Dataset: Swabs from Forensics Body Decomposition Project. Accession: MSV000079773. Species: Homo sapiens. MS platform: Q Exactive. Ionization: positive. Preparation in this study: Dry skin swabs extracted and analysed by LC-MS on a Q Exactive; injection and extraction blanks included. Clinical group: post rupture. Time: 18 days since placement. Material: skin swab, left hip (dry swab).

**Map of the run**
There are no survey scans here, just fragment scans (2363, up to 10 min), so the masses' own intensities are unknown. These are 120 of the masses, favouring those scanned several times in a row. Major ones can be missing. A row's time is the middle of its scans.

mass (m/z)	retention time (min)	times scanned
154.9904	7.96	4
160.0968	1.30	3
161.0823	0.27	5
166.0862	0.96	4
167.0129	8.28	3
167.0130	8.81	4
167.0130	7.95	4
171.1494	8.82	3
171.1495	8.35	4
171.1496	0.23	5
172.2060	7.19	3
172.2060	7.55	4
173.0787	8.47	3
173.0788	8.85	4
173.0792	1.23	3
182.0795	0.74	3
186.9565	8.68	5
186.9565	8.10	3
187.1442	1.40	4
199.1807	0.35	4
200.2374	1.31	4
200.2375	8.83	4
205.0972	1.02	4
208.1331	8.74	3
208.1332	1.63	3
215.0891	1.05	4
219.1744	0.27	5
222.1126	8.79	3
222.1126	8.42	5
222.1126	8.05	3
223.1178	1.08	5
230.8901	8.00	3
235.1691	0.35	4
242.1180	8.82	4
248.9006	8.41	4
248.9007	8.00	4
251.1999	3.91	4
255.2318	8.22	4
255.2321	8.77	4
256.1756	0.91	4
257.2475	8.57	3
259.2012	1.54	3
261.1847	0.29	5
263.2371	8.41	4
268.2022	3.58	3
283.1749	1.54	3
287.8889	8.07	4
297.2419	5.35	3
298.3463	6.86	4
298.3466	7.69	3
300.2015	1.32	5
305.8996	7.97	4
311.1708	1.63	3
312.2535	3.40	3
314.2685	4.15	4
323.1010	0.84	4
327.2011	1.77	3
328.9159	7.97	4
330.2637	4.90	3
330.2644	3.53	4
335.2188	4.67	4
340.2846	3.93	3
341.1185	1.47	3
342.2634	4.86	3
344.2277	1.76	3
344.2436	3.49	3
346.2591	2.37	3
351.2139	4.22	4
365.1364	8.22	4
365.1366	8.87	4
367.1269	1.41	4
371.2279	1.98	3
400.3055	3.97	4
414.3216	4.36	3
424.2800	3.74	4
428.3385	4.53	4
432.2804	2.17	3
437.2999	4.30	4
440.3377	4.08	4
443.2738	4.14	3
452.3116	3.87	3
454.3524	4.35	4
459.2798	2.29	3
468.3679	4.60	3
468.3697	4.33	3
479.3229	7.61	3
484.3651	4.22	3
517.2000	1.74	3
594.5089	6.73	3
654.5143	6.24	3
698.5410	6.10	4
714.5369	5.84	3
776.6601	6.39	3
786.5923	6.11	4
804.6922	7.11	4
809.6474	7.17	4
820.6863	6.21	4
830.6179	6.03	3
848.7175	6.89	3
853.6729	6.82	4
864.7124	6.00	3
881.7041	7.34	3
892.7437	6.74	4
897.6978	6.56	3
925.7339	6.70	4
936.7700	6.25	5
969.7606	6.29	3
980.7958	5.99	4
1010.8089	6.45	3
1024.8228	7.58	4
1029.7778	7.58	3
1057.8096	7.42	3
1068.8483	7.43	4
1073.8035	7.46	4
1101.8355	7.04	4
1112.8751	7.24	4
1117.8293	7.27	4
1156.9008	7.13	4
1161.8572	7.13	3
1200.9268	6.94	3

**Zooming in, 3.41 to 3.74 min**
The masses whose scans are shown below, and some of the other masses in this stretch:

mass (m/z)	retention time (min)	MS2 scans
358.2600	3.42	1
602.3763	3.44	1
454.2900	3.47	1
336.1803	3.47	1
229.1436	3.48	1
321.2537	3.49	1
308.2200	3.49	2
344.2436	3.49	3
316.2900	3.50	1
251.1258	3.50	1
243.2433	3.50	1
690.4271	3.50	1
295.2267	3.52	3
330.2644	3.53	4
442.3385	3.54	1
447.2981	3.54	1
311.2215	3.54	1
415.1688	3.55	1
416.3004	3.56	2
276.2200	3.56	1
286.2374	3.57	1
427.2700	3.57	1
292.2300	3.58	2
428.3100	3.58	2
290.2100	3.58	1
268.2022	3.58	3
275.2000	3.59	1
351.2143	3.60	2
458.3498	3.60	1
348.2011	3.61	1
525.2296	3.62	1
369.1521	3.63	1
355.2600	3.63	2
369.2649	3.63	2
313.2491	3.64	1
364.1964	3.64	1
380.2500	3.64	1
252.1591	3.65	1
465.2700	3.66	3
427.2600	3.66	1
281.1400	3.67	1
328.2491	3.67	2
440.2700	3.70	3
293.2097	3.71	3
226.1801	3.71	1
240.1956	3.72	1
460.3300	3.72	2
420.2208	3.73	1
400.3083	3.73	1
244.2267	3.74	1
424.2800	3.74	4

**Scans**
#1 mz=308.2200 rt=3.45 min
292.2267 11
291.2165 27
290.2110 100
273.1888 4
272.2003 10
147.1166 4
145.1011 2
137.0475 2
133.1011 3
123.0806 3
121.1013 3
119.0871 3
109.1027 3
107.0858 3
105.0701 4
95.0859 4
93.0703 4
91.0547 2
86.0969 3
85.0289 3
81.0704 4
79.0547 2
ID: The ion is C18H30NO3+. (p = 0.99).
Peak assignments:
  81.0704: C6H9+
  95.0859: C7H11+
  147.1166: C11H15+
  272.2003: C18H26NO+ (2 H2O lost)
  290.2110: C18H28NO2+ (H2O lost)

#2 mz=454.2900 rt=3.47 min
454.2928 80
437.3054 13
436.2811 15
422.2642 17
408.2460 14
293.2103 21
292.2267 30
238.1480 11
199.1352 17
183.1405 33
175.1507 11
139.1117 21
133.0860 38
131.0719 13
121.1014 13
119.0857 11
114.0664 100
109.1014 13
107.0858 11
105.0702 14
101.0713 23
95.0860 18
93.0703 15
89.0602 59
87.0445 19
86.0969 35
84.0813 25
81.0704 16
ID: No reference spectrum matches. Tentative formulas, best first: C23H40N3O6+, score 0.63. If right, neutral C23H39N3O6, [M+H]+. If C23H40N3O6+: assigned ions: 436.2811 C23H38N3O5+, 422.2642 C22H36N3O5+, 292.2267 C18H30NO2+, 139.1117 C9H15O+, 121.1014 C9H13+, 119.0857 C9H11+, 114.0664 C4H8N3O+, 109.1014 C8H13+, 107.0858 C8H11+, 105.0702 C8H9+, 101.0713 C4H9N2O+, 95.0860 C7H11+, 93.0703 C7H9+, 87.0445 C4H7O2+, 86.0969 C5H12N+, 84.0813 C5H10N+, 81.0704 C6H9+. Precursor loses H2O to 436.2811, CH4O to 422.2642.

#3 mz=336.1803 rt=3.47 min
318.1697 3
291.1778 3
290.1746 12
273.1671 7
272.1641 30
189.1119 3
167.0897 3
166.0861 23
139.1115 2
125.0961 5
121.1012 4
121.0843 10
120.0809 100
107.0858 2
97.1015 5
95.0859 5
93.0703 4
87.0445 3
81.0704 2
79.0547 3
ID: Level 3: related to the [M+H]+ ion of 3-hydroxynonanoyl phenylalanine, CCCCCCC(O)CC(=O)NC(Cc1ccccc1)C(=O)O, with +O -H2 (+13.9793 Da). Likely C18H25NO5, observed as [M+H]+. Treat the relationship as a lead only.
Peak assignments:
  79.0547: C6H7+
  81.0704: C6H9+
  93.0703: C7H9+
  95.0859: C7H11+
  97.1015: C7H13+
  120.0809: C8H10N+
  121.1012: C9H13+
  125.0961: C8H13O+
  139.1115: C9H15O+
  166.0861: C9H12NO2+
  272.1641: C17H22NO2+ (CH2O2 + H2O lost)
  290.1746: C17H24NO3+ (CH2O2 lost)
  318.1697: C18H24NO4+ (H2O lost)

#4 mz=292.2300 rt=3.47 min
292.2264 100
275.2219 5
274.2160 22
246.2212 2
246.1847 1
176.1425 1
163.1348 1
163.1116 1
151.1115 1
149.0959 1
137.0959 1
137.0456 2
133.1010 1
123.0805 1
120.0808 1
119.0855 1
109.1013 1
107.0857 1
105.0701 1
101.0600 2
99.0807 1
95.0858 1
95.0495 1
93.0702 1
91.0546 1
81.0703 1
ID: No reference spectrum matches. Formula: undetermined.

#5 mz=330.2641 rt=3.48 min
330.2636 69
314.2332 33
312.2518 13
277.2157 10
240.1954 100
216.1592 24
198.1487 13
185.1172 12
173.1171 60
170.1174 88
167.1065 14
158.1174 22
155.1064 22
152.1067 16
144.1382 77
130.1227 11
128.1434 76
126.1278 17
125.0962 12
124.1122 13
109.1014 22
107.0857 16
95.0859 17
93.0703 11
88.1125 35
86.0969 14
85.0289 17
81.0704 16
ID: The ion is C18H36NO4+. A better scan would help confirm this. (p = 0.92).
Peak assignments:
  81.0704: C6H9+
  85.0289: C4H5O2+
  86.0969: C5H12N+
  88.1125: C5H14N+
  93.0703: C7H9+
  95.0859: C7H11+
  107.0857: C8H11+
  109.1014: C8H13+
  124.1122: C8H14N+
  125.0962: C8H13O+
  126.1278: C8H16N+
  128.1434: C8H18N+
  130.1227: C7H16NO+
  144.1382: C8H18NO+
  152.1067: C9H14NO+
  155.1064: C9H15O2+
  158.1174: C8H16NO2+
  167.1065: C10H15O2+
  170.1174: C9H16NO2+
  173.1171: C9H17O3+
  185.1172: C10H17O3+
  198.1487: C11H20NO2+
  216.1592: C11H22NO3+
  240.1954: C14H26NO2+ (C4H10O2 lost)
  277.2157: C18H29O2+ (2 H2O + NH3 lost)
  314.2332: C17H32NO4+ (CH4 lost)
  330.2636: C18H36NO4+ precursor

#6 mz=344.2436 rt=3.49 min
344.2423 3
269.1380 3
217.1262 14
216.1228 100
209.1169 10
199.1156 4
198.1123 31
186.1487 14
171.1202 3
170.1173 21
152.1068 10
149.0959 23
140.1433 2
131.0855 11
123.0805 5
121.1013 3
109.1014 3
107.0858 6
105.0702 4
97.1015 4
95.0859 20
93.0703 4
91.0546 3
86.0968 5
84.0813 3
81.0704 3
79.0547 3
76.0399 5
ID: C18H34NO5+; most likely C18H33NO5 as [M+H]+. No structure assigned. (p = 0.82). Likely class: Carboxylic acids and derivatives.
Peak assignments:
  76.0399: C2H6NO2+
  86.0968: C5H12N+
  95.0859: C7H11+
  107.0858: C8H11+
  123.0805: C8H11O+
  131.0855: C10H11+
  149.0959: C10H13O+
  152.1068: C9H14NO+
  170.1173: C9H16NO2+
  186.1487: C10H20NO2+
  198.1123: C10H16NO3+
  216.1228: C10H18NO4+
  344.2423: C18H34NO5+ precursor

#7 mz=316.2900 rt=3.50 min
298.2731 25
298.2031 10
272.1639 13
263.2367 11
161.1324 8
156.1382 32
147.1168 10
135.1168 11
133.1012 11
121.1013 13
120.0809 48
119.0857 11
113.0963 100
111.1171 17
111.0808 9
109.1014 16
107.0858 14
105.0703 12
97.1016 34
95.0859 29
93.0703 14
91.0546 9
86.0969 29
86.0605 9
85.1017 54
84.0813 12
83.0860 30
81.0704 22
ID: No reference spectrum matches. Formula: undetermined. By mass alone: 113.0963 C7H13O+, 111.1171 C8H15+, 111.0808 C7H11O+, 109.1014 C8H13+, 107.0858 C8H11+, 105.0703 C8H9+, 97.1016 C7H13+, 95.0859 C7H11+, 93.0703 C7H9+, 91.0546 C7H7+, 86.0969 C5H12N+, 86.0605 C4H8NO+, 85.1017 C6H13+, 84.0813 C5H10N+, 83.0860 C6H11+, 81.0704 C6H9+. Often a marker: 86.0969 (leucine or isoleucine immonium); isomers are possible.

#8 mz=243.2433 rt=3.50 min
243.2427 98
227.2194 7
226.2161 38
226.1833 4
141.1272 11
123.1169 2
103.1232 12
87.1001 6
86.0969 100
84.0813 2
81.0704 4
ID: C14H31N2O+; most likely C14H30N2O as [M+H]+. No structure assigned. (p = 0.92). Likely class: Fatty Acyls.
Peak assignments:
  86.0969: C5H12N+
  103.1232: C5H15N2+
  141.1272: C9H17O+
  226.2161: C14H28NO+ (NH3 lost)
  243.2427: C14H31N2O+ precursor

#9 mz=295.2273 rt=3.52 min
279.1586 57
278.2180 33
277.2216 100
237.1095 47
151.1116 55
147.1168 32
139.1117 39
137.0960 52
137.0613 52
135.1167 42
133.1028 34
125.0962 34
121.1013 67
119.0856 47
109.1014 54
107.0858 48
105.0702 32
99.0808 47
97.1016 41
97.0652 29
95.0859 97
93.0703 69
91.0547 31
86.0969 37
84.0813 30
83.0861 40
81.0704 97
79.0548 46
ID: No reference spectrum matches. Formula: undetermined. By mass alone: 147.1168 C11H15+, 135.1167 C10H15+, 125.0962 C8H13O+, 121.1013 C9H13+, 119.0856 C9H11+, 109.1014 C8H13+, 107.0858 C8H11+, 105.0702 C8H9+, 99.0808 C6H11O+, 97.1016 C7H13+, 97.0652 C6H9O+, 95.0859 C7H11+, 93.0703 C7H9+, 91.0547 C7H7+, 86.0969 C5H12N+, 84.0813 C5H10N+, 83.0861 C6H11+, 81.0704 C6H9+, 79.0548 C6H7+. Often a marker: 91.0547 (benzyl or tropylium), 86.0969 (leucine or isoleucine immonium), 84.0813 (lysine or pipecolate immonium); isomers are possible.

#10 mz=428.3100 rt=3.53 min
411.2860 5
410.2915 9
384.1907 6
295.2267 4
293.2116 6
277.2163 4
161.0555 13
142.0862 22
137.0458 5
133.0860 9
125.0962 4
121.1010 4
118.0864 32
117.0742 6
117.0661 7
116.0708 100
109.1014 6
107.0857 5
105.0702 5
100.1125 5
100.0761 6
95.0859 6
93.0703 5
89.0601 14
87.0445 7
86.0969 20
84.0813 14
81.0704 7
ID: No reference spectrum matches. Tentative formulas, best first: C22H42N3O5+, score 0.59. If right, neutral C22H41N3O5, [M+H]+. If C22H42N3O5+: assigned product ions: 411.2860 C22H39N2O5+, 295.2267 C18H31O3+, 293.2116 C18H29O3+, 277.2163 C18H29O2+, 161.0555 C5H9N2O4+, 142.0862 C7H12NO2+, 125.0962 C8H13O+, 118.0864 C5H12NO2+, 117.0661 C4H9N2O2+, 116.0708 C5H10NO2+, 109.1014 C8H13+, 107.0857 C8H11+, 105.0702 C8H9+, 100.1125 C6H14N+, 100.0761 C5H10NO+, 95.0859 C7H11+, 93.0703 C7H9+, 87.0445 C4H7O2+, 86.0969 C5H12N+, 84.0813 C5H10N+, 81.0704 C6H9+.

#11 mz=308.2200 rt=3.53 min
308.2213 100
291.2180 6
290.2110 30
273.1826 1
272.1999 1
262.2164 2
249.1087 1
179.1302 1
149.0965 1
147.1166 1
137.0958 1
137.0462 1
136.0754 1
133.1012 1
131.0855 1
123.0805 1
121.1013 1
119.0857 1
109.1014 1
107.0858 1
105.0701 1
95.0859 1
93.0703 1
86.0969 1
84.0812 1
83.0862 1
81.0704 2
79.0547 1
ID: The ion is C18H30NO3+. (p = 0.99).
Peak assignments:
  81.0704: C6H9+
  86.0969: C5H12N+
  93.0703: C7H9+
  262.2164: C17H28NO+ (CH2O2 lost)
  290.2110: C18H28NO2+ (H2O lost)
  308.2213: C18H30NO3+ precursor

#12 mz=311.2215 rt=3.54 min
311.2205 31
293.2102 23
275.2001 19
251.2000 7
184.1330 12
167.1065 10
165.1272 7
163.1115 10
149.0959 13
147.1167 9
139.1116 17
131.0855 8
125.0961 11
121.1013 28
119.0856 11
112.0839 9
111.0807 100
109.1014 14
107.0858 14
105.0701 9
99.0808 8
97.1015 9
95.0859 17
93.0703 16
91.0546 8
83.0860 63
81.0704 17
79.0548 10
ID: The ion is C18H31O4+. (p = 1.00). Likely class: Fatty Acyls.
Peak assignments:
  79.0548: C6H7+
  81.0704: C6H9+
  83.0860: C6H11+
  91.0546: C7H7+
  93.0703: C7H9+
  95.0859: C7H11+
  97.1015: C7H13+
  99.0808: C6H11O+
  105.0701: C8H9+
  107.0858: C8H11+
  109.1014: C8H13+
  111.0807: C7H11O+
  119.0856: C9H11+
  121.1013: C9H13+
  125.0961: C8H13O+
  131.0855: C10H11+
  139.1116: C9H15O+
  147.1167: C11H15+
  149.0959: C10H13O+
  163.1115: C11H15O+
  165.1272: C11H17O+
  167.1065: C10H15O2+
  251.2000: C16H27O2+ (C2H4O2 lost)
  275.2001: C18H27O2+ (2 H2O lost)
  293.2102: C18H29O3+ (H2O lost)
  311.2205: C18H31O4+ precursor

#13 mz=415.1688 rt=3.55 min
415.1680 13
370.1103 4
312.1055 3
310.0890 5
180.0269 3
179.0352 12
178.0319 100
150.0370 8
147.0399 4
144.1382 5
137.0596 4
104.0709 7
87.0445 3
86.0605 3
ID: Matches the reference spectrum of Diltiazem. Formula C22H26N2O4S, ion [M+H]+, structure COc1ccc(C2Sc3ccccc3N(CCN(C)C)C(=O)C2OC(C)=O)cc1. (Organoheterocyclic compounds > Benzothiazepines).
Peak assignments:
  137.0596: C8H9O2+
  150.0370: C8H8NS+
  178.0319: C9H8NOS+
  310.0890: C18H16NO2S+
  312.1055: C18H18NO2S+
  370.1103: C20H20NO4S+ (C2H7N lost)
  415.1680: C22H27N2O4S+ precursor

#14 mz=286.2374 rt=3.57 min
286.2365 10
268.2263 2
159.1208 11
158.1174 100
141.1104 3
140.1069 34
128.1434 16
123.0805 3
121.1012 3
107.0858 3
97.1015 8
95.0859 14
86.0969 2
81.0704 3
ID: Level 3: related to the [M+H]+ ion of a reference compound, CC(C)CC1NC(=O)CCCCCCCC(C)OC(=O)CC1O, with -C2H2O (-42.0106 Da). So [M+H]+ of C16H31NO3. The link is tentative.
Peak assignments:
  81.0704: C6H9+
  107.0858: C8H11+
  123.0805: C8H11O+
  140.1069: C8H14NO+
  158.1174: C8H16NO2+
  268.2263: C16H30NO2+ (H2O lost)
  286.2365: C16H32NO3+ precursor

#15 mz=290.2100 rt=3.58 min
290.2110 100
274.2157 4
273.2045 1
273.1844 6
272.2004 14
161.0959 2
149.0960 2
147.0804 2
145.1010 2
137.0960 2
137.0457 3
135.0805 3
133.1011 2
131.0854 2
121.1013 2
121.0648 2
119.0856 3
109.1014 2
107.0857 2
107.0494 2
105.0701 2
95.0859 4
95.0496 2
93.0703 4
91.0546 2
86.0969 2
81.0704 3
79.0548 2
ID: Ion formula probably C18H28NO2+. (p = 0.70).
Peak assignments:
  79.0548: C6H7+
  81.0704: C6H9+
  86.0969: C5H12N+
  91.0546: C7H7+
  93.0703: C7H9+
  95.0496: C6H7O+
  95.0859: C7H11+
  105.0701: C8H9+
  107.0494: C7H7O+
  107.0857: C8H11+
  109.1014: C8H13+
  119.0856: C9H11+
  121.0648: C8H9O+
  121.1013: C9H13+
  131.0854: C10H11+
  135.0805: C9H11O+
  137.0960: C9H13O+
  145.1010: C11H13+
  147.0804: C10H11O+
  149.0960: C10H13O+
  161.0959: C11H13O+
  272.2004: C18H26NO+ (H2O lost)
  273.1844: C18H25O2+ (NH3 lost)
  290.2110: C18H28NO2+ precursor

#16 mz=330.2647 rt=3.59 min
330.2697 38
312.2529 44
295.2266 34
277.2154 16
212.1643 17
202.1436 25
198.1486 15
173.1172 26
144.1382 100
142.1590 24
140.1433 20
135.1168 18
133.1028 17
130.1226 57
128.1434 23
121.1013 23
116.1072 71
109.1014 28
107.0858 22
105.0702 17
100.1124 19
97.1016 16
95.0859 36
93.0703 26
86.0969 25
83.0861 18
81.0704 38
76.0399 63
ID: The ion is C18H36NO4+. (p = 0.99).
Peak assignments:
  76.0399: C2H6NO2+
  81.0704: C6H9+
  83.0861: C6H11+
  86.0969: C5H12N+
  93.0703: C7H9+
  95.0859: C7H11+
  97.1016: C7H13+
  100.1124: C6H14N+
  105.0702: C8H9+
  107.0858: C8H11+
  109.1014: C8H13+
  116.1072: C6H14NO+
  121.1013: C9H13+
  128.1434: C8H18N+
  130.1226: C7H16NO+
  135.1168: C10H15+
  140.1433: C9H18N+
  142.1590: C9H20N+
  144.1382: C8H18NO+
  173.1172: C9H17O3+
  198.1486: C11H20NO2+
  202.1436: C10H20NO3+
  212.1643: C12H22NO2+
  277.2154: C18H29O2+ (2 H2O + NH3 lost)
  295.2266: C18H31O3+ (H2O + NH3 lost)
  312.2529: C18H34NO3+ (H2O lost)

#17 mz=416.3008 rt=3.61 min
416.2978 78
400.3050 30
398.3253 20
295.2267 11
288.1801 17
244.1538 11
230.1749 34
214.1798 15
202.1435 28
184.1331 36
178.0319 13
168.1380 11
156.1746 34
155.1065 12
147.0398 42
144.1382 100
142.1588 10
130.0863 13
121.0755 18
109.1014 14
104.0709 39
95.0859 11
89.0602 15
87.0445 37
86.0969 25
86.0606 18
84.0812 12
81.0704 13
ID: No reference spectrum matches. Formula: undetermined. By mass alone: 156.1746 C10H22N+, 142.1588 C9H20N+, 121.0755 C7H9N2+, 109.1014 C8H13+, 104.0709 C4H10NO2+, 95.0859 C7H11+, 89.0602 C4H9O2+, 87.0445 C4H7O2+, 86.0969 C5H12N+, 86.0606 C4H8NO+, 84.0812 C5H10N+, 81.0704 C6H9+. Often a marker: 89.0602 (polyethylene glycol unit), 86.0969 (leucine or isoleucine immonium); isomers are possible.

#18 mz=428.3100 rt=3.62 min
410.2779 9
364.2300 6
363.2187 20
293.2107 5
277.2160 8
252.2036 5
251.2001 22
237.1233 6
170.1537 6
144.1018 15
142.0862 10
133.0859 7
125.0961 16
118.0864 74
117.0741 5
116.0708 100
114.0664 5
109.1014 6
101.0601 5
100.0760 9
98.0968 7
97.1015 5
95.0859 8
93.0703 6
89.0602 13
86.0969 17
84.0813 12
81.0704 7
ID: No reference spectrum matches. Tentative formulas, best first: C22H42N3O5+, score 0.63. If right, neutral C22H41N3O5, [M+H]+. If C22H42N3O5+: assigned product ions: 293.2107 C18H29O3+, 277.2160 C18H29O2+, 251.2001 C16H27O2+, 170.1537 C10H20NO+, 144.1018 C7H14NO2+, 142.0862 C7H12NO2+, 125.0961 C8H13O+, 118.0864 C5H12NO2+, 116.0708 C5H10NO2+, 114.0664 C4H8N3O+, 109.1014 C8H13+, 101.0601 C5H9O2+, 100.0760 C5H10NO+, 98.0968 C6H12N+, 97.1015 C7H13+, 95.0859 C7H11+, 93.0703 C7H9+, 86.0969 C5H12N+, 84.0813 C5H10N+, 81.0704 C6H9+.

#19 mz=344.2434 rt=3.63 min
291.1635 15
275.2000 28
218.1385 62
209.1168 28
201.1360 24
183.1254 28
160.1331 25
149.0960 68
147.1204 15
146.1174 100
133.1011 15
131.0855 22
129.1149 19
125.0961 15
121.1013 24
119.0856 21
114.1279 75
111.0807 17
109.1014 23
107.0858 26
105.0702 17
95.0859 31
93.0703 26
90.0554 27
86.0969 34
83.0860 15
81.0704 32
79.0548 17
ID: C18H34NO5+; most likely C18H33NO5 as [M+H]+. No structure assigned. A better scan would help confirm this. (p = 0.71).
Peak assignments:
  79.0548: C6H7+
  81.0704: C6H9+
  83.0860: C6H11+
  86.0969: C5H12N+
  90.0554: C3H8NO2+
  93.0703: C7H9+
  95.0859: C7H11+
  105.0702: C8H9+
  107.0858: C8H11+
  109.1014: C8H13+
  111.0807: C7H11O+
  114.1279: C7H16N+
  119.0856: C9H11+
  121.1013: C9H13+
  125.0961: C8H13O+
  131.0855: C10H11+
  146.1174: C7H16NO2+
  149.0960: C10H13O+
  160.1331: C8H18NO2+
  218.1385: C10H20NO4+

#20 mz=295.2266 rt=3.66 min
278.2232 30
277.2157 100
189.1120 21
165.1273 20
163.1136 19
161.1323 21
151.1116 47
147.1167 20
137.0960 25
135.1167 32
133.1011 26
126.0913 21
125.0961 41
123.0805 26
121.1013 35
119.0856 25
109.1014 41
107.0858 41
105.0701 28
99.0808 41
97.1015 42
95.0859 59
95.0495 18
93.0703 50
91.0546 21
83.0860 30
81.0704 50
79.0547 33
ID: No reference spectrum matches. Formula: undetermined. Precursor loses H2O to 277.2157. By mass alone: 161.1323 C12H17+, 147.1167 C11H15+, 135.1167 C10H15+, 121.1013 C9H13+, 119.0856 C9H11+, 109.1014 C8H13+, 107.0858 C8H11+, 105.0701 C8H9+, 99.0808 C6H11O+, 97.1015 C7H13+, 95.0859 C7H11+, 95.0495 C6H7O+, 93.0703 C7H9+, 91.0546 C7H7+, 83.0860 C6H11+, 81.0704 C6H9+, 79.0547 C6H7+. Often a marker: 91.0546 (benzyl or tropylium); isomers are possible.

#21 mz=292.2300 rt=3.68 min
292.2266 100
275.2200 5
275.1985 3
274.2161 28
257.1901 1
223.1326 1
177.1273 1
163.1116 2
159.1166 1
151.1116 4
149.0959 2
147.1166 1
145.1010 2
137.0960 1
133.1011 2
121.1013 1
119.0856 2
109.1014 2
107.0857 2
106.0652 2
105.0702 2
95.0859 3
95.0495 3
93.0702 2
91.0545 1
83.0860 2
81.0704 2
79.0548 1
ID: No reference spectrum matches. Formula: undetermined. By mass alone: 83.0860 C6H11+, 81.0704 C6H9+.

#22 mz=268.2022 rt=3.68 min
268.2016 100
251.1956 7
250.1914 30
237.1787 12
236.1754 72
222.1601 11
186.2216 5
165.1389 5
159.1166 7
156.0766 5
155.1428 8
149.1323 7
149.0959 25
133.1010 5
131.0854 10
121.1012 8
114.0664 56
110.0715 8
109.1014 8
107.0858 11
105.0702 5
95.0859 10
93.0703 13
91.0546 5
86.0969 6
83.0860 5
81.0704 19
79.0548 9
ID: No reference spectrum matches. Tentative formulas, best first: C14H26N3O2+, score 0.66. If right, neutral C14H25N3O2, [M+H]+. If C14H26N3O2+: assigned ions: 250.1914 C14H24N3O+, 236.1754 C13H22N3O+, 222.1601 C12H20N3O+, 165.1389 C10H17N2+, 159.1166 C12H15+, 156.0766 C6H10N3O2+, 155.1428 C10H19O+, 149.1323 C11H17+, 149.0959 C10H13O+, 131.0854 C10H11+, 121.1012 C9H13+, 114.0664 C4H8N3O+, 110.0715 C5H8N3+, 109.1014 C8H13+, 107.0858 C8H11+, 105.0702 C8H9+, 95.0859 C7H11+, 93.0703 C7H9+, 91.0546 C7H7+, 86.0969 C5H12N+, 83.0860 C6H11+, 81.0704 C6H9+, 79.0548 C6H7+. Precursor loses H2O to 250.1914, C2H6O to 222.1601.

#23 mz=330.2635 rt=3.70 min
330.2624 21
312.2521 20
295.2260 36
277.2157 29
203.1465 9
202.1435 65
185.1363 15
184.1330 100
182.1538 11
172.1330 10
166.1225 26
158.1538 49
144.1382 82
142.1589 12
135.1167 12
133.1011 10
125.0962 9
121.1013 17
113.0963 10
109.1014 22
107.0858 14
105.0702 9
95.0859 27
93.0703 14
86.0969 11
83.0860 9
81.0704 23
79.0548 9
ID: The ion is C18H36NO4+. (p = 0.98).
Peak assignments:
  79.0548: C6H7+
  81.0704: C6H9+
  83.0860: C6H11+
  86.0969: C5H12N+
  93.0703: C7H9+
  95.0859: C7H11+
  105.0702: C8H9+
  107.0858: C8H11+
  109.1014: C8H13+
  113.0963: C7H13O+
  121.1013: C9H13+
  125.0962: C8H13O+
  135.1167: C10H15+
  142.1589: C9H20N+
  144.1382: C8H18NO+
  158.1538: C9H20NO+
  166.1225: C10H16NO+
  172.1330: C9H18NO2+
  182.1538: C11H20NO+
  184.1330: C10H18NO2+
  202.1435: C10H20NO3+
  277.2157: C18H29O2+ (2 H2O + NH3 lost)
  295.2260: C18H31O3+ (H2O + NH3 lost)
  330.2624: C18H36NO4+ precursor

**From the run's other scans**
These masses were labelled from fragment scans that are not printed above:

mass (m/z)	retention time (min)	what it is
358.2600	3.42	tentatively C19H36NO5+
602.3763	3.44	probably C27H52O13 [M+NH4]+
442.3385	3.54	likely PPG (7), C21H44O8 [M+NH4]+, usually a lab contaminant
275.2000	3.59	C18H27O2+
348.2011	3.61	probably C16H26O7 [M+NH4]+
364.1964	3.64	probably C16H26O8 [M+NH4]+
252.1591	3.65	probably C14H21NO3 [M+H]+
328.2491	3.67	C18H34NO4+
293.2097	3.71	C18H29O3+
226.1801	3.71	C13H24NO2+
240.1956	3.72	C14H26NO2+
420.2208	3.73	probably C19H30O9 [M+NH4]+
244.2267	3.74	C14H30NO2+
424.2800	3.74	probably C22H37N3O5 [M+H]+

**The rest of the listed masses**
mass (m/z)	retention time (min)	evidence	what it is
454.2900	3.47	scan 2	no label
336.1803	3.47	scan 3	probably C18H25NO5 [M+H]+
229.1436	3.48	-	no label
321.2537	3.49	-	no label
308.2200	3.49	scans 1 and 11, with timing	C18H30NO3+, though it may just be [M+Na]+ of the molecule that gives 286.2374 (C16H31NO3)
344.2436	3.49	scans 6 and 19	probably C18H33NO5 [M+H]+
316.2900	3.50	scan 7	no label
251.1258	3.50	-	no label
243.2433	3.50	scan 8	probably C14H30N2O [M+H]+
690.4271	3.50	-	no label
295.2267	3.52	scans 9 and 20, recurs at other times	no label (perhaps background, or a peak's tail)
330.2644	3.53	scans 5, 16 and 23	probably C18H36NO4+
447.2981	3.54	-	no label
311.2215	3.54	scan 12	C18H31O4+
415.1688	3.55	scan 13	putatively Diltiazem, C22H26N2O4S [M+H]+
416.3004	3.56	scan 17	no label
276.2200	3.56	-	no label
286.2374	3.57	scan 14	probably C16H31NO3 [M+H]+
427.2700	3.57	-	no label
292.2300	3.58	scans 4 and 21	no label
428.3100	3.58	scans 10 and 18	no label
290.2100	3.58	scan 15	tentatively C18H28NO2+
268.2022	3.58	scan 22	no label
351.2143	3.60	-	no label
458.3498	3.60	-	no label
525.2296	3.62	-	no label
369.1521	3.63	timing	probably [M+Na]+ of the molecule that gives 364.1964 (C16H26O8)
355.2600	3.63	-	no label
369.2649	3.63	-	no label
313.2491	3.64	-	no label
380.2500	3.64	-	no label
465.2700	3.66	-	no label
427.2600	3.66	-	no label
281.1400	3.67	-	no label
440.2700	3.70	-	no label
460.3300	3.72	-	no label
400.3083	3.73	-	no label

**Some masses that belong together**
- At 3.64 min, 2 masses probably come from one molecule, C16H26O8: 364.1964 [M+NH4]+ and 369.1521 [M+Na]+.